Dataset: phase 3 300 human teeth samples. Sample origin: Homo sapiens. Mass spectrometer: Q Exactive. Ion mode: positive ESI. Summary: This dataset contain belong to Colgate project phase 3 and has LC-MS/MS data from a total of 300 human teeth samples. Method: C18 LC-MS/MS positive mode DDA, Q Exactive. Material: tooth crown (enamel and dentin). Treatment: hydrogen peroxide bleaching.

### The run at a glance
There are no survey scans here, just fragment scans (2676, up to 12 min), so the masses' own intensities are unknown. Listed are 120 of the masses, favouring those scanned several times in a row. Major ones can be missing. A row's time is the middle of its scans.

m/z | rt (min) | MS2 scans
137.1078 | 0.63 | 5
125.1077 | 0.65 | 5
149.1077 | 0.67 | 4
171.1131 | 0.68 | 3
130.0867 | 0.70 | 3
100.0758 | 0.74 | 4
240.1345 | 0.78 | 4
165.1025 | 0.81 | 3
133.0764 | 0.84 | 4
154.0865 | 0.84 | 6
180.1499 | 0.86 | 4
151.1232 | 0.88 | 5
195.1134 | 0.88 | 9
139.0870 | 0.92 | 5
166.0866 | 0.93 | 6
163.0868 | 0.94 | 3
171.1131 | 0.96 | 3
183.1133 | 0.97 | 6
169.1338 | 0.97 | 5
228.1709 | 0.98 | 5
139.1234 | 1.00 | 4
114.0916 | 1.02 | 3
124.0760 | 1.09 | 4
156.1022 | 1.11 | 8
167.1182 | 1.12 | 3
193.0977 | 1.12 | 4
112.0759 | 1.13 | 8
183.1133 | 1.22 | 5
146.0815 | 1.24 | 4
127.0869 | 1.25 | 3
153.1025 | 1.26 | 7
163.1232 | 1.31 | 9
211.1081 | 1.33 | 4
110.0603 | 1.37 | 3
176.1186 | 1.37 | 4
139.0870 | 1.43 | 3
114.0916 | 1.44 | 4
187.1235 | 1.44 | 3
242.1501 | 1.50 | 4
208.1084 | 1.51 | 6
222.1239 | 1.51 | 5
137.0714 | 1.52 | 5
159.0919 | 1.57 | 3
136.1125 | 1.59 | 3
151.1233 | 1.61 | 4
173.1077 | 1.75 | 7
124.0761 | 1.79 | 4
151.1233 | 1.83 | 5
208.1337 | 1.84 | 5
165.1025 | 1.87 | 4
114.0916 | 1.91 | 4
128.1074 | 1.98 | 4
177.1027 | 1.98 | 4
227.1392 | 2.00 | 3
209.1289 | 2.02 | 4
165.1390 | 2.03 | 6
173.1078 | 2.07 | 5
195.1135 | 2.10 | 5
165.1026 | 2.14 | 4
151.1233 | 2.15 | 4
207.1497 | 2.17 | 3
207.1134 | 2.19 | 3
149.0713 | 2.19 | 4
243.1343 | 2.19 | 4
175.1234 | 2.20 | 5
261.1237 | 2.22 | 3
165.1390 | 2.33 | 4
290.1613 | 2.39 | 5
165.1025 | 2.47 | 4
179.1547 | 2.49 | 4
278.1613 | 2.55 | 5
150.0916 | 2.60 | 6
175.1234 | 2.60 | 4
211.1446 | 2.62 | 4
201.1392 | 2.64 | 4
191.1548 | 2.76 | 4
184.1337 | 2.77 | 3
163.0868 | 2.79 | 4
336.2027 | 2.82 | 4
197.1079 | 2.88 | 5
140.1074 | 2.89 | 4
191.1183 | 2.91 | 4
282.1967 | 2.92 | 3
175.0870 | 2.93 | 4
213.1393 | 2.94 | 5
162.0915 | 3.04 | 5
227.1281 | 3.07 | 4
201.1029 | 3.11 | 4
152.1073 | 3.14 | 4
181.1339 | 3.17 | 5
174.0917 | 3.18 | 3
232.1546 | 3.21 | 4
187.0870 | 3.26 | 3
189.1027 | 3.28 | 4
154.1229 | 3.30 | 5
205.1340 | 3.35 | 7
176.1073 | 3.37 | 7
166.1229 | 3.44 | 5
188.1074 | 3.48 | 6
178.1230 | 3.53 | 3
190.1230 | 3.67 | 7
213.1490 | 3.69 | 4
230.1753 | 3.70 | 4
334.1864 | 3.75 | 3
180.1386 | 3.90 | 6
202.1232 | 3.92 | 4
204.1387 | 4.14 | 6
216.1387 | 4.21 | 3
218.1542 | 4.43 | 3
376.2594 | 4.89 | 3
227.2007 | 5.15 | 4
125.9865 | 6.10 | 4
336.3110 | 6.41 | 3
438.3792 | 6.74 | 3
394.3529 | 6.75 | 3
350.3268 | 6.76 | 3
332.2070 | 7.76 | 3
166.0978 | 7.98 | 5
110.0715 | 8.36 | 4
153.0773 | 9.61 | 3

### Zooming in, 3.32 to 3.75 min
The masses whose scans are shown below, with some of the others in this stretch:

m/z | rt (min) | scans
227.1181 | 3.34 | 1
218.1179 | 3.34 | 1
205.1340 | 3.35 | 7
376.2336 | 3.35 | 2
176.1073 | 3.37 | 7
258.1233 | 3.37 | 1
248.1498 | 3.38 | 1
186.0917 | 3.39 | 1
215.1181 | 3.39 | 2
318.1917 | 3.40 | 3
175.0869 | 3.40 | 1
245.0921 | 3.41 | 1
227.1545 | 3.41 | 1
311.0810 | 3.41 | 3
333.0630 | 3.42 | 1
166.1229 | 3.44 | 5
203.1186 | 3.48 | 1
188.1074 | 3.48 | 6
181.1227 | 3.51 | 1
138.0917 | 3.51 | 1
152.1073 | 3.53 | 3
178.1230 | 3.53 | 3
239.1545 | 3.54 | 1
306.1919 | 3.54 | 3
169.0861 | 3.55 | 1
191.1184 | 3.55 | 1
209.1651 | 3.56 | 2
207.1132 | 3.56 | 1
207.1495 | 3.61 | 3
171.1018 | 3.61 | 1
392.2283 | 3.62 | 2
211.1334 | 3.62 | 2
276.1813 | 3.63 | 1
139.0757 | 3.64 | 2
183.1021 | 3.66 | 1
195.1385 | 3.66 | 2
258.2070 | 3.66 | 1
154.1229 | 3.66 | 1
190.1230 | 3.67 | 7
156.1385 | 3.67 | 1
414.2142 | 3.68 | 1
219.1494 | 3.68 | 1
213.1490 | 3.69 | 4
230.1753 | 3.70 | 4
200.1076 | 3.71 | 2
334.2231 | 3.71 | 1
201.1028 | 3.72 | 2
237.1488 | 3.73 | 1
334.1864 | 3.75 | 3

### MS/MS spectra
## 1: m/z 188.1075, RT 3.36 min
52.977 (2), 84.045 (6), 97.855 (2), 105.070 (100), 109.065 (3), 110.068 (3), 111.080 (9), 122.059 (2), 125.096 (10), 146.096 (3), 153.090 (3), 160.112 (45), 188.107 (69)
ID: The ion is C12H14NO+. Estimated probability 0.97.

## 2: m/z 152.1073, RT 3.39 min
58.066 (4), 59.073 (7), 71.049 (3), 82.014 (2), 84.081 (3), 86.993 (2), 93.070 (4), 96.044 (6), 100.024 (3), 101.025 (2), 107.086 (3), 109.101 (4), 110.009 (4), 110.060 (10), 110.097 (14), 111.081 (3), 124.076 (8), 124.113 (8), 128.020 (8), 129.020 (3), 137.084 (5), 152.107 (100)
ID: The ion is C9H14NO+. Estimated probability 0.99.

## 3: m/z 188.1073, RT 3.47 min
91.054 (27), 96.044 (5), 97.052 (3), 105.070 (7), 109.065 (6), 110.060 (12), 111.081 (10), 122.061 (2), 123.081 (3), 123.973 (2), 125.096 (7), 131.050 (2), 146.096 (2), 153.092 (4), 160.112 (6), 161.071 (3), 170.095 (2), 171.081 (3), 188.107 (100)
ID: The ion is C12H14NO+. Estimated probability 0.98.

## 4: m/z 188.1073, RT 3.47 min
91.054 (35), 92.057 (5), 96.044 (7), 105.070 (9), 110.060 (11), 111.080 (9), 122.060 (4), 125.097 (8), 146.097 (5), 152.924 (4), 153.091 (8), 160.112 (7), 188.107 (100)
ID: The ion is C12H14NO+. Estimated probability 0.95.

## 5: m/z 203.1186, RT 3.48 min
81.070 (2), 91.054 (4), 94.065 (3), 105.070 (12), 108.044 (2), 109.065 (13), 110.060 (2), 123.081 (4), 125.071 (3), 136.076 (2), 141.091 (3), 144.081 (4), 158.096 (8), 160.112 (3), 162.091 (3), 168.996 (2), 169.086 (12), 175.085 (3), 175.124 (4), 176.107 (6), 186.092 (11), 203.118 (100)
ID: The ion is C12H15N2O+. Estimated probability 0.92.

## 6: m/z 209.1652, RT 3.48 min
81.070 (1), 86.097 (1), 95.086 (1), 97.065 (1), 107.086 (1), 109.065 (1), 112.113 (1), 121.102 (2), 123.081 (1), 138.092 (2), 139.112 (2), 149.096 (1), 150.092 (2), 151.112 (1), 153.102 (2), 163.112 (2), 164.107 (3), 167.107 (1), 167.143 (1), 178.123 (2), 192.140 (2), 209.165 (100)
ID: The ion is C12H21N2O+. Estimated probability 0.97.

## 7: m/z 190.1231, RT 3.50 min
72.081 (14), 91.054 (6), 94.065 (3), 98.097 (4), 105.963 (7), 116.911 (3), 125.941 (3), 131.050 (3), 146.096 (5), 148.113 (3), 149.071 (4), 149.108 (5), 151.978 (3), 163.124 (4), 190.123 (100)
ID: Neutral losses: C2H2O to 148.113, C3H9N to 131.050. Ion formula probably C12H16NO+. Estimated probability 0.56.

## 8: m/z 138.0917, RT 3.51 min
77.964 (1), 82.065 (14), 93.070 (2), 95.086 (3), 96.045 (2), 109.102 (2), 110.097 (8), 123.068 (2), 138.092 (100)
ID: The ion is C8H12NO+. Estimated probability 0.94.

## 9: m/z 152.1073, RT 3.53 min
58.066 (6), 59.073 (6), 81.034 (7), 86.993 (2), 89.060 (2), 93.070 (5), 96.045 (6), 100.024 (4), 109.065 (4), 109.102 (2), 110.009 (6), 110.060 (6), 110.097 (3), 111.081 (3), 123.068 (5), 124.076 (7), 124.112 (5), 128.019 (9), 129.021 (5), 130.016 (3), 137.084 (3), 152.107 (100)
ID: Neutral losses: CO to 124.112, C2H4 to 124.076, C3H6 to 110.060, C4H8 to 96.045. The ion is C9H14NO+. Estimated probability 0.92.

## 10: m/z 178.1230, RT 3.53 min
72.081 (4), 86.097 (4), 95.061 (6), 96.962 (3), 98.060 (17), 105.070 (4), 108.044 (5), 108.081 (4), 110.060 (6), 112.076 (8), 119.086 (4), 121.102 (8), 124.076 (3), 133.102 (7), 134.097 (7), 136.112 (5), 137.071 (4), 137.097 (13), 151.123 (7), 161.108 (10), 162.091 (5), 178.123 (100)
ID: The ion is C11H16NO+. Estimated probability 0.97.

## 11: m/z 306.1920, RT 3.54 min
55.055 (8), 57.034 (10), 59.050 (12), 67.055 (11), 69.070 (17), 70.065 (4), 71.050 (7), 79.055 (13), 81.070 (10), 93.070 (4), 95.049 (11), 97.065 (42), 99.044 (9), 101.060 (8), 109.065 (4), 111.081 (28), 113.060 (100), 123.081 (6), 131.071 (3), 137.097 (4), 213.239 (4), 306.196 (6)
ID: Likely formula C14H24O6 ([M+NH4]+, ion C14H28NO6+). Estimated probability 0.96.

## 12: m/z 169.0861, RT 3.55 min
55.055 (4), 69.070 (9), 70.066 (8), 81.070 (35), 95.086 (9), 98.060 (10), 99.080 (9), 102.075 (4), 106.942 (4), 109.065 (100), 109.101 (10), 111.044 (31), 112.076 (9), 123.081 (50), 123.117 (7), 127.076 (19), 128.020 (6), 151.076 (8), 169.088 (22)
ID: The ion is C9H13O3+. Estimated probability 1.00.

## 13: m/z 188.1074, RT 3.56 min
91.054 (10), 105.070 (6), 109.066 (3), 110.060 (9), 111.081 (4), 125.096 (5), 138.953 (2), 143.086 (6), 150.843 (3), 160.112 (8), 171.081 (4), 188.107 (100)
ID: The ion is C12H14NO+. Estimated probability 1.00.

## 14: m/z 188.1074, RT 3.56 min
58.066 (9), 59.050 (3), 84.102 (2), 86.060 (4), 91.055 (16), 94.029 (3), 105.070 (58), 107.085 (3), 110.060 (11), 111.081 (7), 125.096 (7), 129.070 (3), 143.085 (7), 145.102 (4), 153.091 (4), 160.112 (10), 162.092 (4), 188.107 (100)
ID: The ion is C12H14NO+. Estimated probability 0.98.

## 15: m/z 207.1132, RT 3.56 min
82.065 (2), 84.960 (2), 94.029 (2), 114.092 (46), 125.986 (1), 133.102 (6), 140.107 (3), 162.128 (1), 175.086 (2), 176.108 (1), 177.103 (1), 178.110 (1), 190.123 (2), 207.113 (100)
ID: The ion is C11H15N2O2+. Estimated probability 0.99.
Chance of each structure for C11H16N2O3 [M+H-H2O]+:
  0.21 COC1CC(CO)N(C(=O)c2ccc[nH]2)C1
  0.79 not listed

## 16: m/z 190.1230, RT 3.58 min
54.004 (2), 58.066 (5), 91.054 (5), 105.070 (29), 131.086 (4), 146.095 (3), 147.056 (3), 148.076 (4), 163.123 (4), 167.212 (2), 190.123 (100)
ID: The ion is C12H16NO+. Estimated probability 0.99.

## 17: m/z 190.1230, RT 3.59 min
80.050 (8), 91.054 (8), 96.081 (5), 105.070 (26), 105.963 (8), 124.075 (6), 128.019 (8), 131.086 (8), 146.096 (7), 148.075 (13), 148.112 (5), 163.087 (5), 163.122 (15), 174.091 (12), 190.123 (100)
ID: The ion is C12H16NO+. Estimated probability 0.99.

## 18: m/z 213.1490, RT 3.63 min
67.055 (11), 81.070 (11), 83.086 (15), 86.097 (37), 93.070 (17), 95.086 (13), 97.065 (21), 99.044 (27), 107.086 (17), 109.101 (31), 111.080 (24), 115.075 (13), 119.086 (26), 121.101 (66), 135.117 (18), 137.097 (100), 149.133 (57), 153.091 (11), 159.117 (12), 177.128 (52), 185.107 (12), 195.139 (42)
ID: Neutral losses: H2O to 195.139, 2 H2O to 177.128, 3 H2O to 159.117, CH2O2 + H2O to 149.133. Low-mass fragments fit 149.133 C11H17+, 137.097 C9H13O+, 121.101 C9H13+, 109.101 C8H13+, 99.044 C5H7O2+. No formula scored well. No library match.

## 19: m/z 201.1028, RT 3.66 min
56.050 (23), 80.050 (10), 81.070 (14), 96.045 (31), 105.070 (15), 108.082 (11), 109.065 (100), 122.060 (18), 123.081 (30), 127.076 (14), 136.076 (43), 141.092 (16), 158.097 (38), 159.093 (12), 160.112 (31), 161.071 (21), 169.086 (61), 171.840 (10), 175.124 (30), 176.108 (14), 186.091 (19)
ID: Neutral losses: C2H2O to 159.093, HNCO to 158.097. Likely formula C12H12N2O ([M+H]+, ion C12H13N2O+). This scan alone may not settle the call. Estimated probability 0.75.

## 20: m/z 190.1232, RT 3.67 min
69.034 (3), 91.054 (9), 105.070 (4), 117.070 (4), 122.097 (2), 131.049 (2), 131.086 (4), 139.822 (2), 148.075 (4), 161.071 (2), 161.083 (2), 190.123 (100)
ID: Neutral losses: C3H6 to 148.075, C3H9N to 131.049. Likely formula C12H15NO ([M+H]+, ion C12H16NO+). Estimated probability 0.83.

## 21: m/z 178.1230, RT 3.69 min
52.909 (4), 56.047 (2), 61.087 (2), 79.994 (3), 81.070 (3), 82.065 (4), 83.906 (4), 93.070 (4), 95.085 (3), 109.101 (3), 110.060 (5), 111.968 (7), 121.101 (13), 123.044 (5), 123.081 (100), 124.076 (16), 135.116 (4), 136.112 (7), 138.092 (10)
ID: Likely formula C11H15NO ([M+H]+, ion C11H16NO+). Estimated probability 0.74.

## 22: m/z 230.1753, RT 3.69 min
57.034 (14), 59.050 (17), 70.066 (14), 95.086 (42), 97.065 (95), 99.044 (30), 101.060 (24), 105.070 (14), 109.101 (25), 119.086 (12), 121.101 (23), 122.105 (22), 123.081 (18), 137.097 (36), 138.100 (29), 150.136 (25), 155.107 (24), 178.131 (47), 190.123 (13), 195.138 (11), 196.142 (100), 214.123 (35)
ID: Neutral losses: H2O + NH3 to 195.138. Likely formula C12H20O3 ([M+NH4]+, ion C12H24NO3+). Estimated probability 0.89.

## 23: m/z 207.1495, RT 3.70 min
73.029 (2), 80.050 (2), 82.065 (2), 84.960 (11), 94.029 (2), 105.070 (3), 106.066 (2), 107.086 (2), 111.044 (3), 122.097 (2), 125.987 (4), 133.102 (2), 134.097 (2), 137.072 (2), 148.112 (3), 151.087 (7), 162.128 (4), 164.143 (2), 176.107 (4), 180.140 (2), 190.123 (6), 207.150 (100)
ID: Elutes with scan 20, and the two masses fit one molecule, C12H15NO, as [M+H]+ there and [M+NH4]+ here. So this ion is probably C12H19N2O+.

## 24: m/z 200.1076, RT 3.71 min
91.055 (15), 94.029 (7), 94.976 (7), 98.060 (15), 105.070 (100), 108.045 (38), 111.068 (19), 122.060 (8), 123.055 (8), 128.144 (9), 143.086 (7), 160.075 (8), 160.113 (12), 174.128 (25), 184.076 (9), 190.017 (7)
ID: Ion formula probably C13H14NO+. Estimated probability 0.85.

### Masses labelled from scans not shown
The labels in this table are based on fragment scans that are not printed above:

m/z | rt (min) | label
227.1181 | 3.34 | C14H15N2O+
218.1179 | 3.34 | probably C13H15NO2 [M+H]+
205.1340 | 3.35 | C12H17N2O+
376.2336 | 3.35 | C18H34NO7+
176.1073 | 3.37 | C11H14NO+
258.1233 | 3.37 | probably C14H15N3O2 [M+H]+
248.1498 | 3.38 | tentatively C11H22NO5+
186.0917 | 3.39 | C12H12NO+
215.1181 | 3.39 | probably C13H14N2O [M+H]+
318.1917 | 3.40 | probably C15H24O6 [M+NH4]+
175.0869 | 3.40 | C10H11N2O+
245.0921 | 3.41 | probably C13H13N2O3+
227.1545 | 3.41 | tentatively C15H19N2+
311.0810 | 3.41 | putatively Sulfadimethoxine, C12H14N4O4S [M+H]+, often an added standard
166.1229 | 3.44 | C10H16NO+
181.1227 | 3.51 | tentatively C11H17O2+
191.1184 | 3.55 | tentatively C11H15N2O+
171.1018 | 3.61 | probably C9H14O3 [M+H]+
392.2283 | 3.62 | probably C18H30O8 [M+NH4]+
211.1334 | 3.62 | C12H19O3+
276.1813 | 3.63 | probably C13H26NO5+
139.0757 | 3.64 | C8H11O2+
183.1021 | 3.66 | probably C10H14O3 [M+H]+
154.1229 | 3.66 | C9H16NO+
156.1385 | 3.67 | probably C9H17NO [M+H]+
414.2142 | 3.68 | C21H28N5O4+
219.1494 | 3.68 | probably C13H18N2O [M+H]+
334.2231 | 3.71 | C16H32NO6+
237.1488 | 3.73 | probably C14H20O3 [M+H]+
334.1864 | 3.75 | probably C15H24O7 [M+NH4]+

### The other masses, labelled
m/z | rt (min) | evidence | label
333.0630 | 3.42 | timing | probably [M+Na]+ of the molecule that gives 311.0810 (putatively Sulfadimethoxine), often an added standard
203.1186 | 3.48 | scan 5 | C12H15N2O+
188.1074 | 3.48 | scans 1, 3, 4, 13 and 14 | C12H14NO+
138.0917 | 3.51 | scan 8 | C8H12NO+
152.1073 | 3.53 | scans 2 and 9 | C9H14NO+
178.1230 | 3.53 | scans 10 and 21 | probably C11H15NO [M+H]+
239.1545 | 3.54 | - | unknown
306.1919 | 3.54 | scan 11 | probably C14H24O6 [M+NH4]+
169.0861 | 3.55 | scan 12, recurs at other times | C9H13O3+ (perhaps background, or a peak's tail)
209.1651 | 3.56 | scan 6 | C12H21N2O+
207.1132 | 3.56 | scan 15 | C11H15N2O2+
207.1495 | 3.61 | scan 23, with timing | probably [M+NH4]+ of the molecule that gives 190.1230 (C12H15NO)
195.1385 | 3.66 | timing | probably [M+H-H2O]+ of the molecule that gives 230.1753 (C12H20O3)
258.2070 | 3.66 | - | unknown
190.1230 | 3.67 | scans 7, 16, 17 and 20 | probably C12H15NO [M+H]+
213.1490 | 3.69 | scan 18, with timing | probably [M+H]+ of the molecule that gives 230.1753 (C12H20O3)
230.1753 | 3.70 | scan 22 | probably C12H20O3 [M+NH4]+
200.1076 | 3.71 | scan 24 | tentatively C13H14NO+
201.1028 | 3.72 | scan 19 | probably C12H12N2O [M+H]+

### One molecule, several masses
- At 3.41 min, 2 masses probably come from one molecule, putatively Sulfadimethoxine (C12H14N4O4S), often an added standard: 311.0810 [M+H]+ and 333.0630 [M+Na]+.
- At 3.67 min, 2 masses probably come from one molecule, C12H15NO: 190.1230 [M+H]+ and 207.1495 [M+NH4]+.
- At 3.70 min, 3 masses probably come from one molecule, C12H20O3: 230.1753 [M+NH4]+, 213.1490 [M+H]+ and 195.1385 [M+H-H2O]+.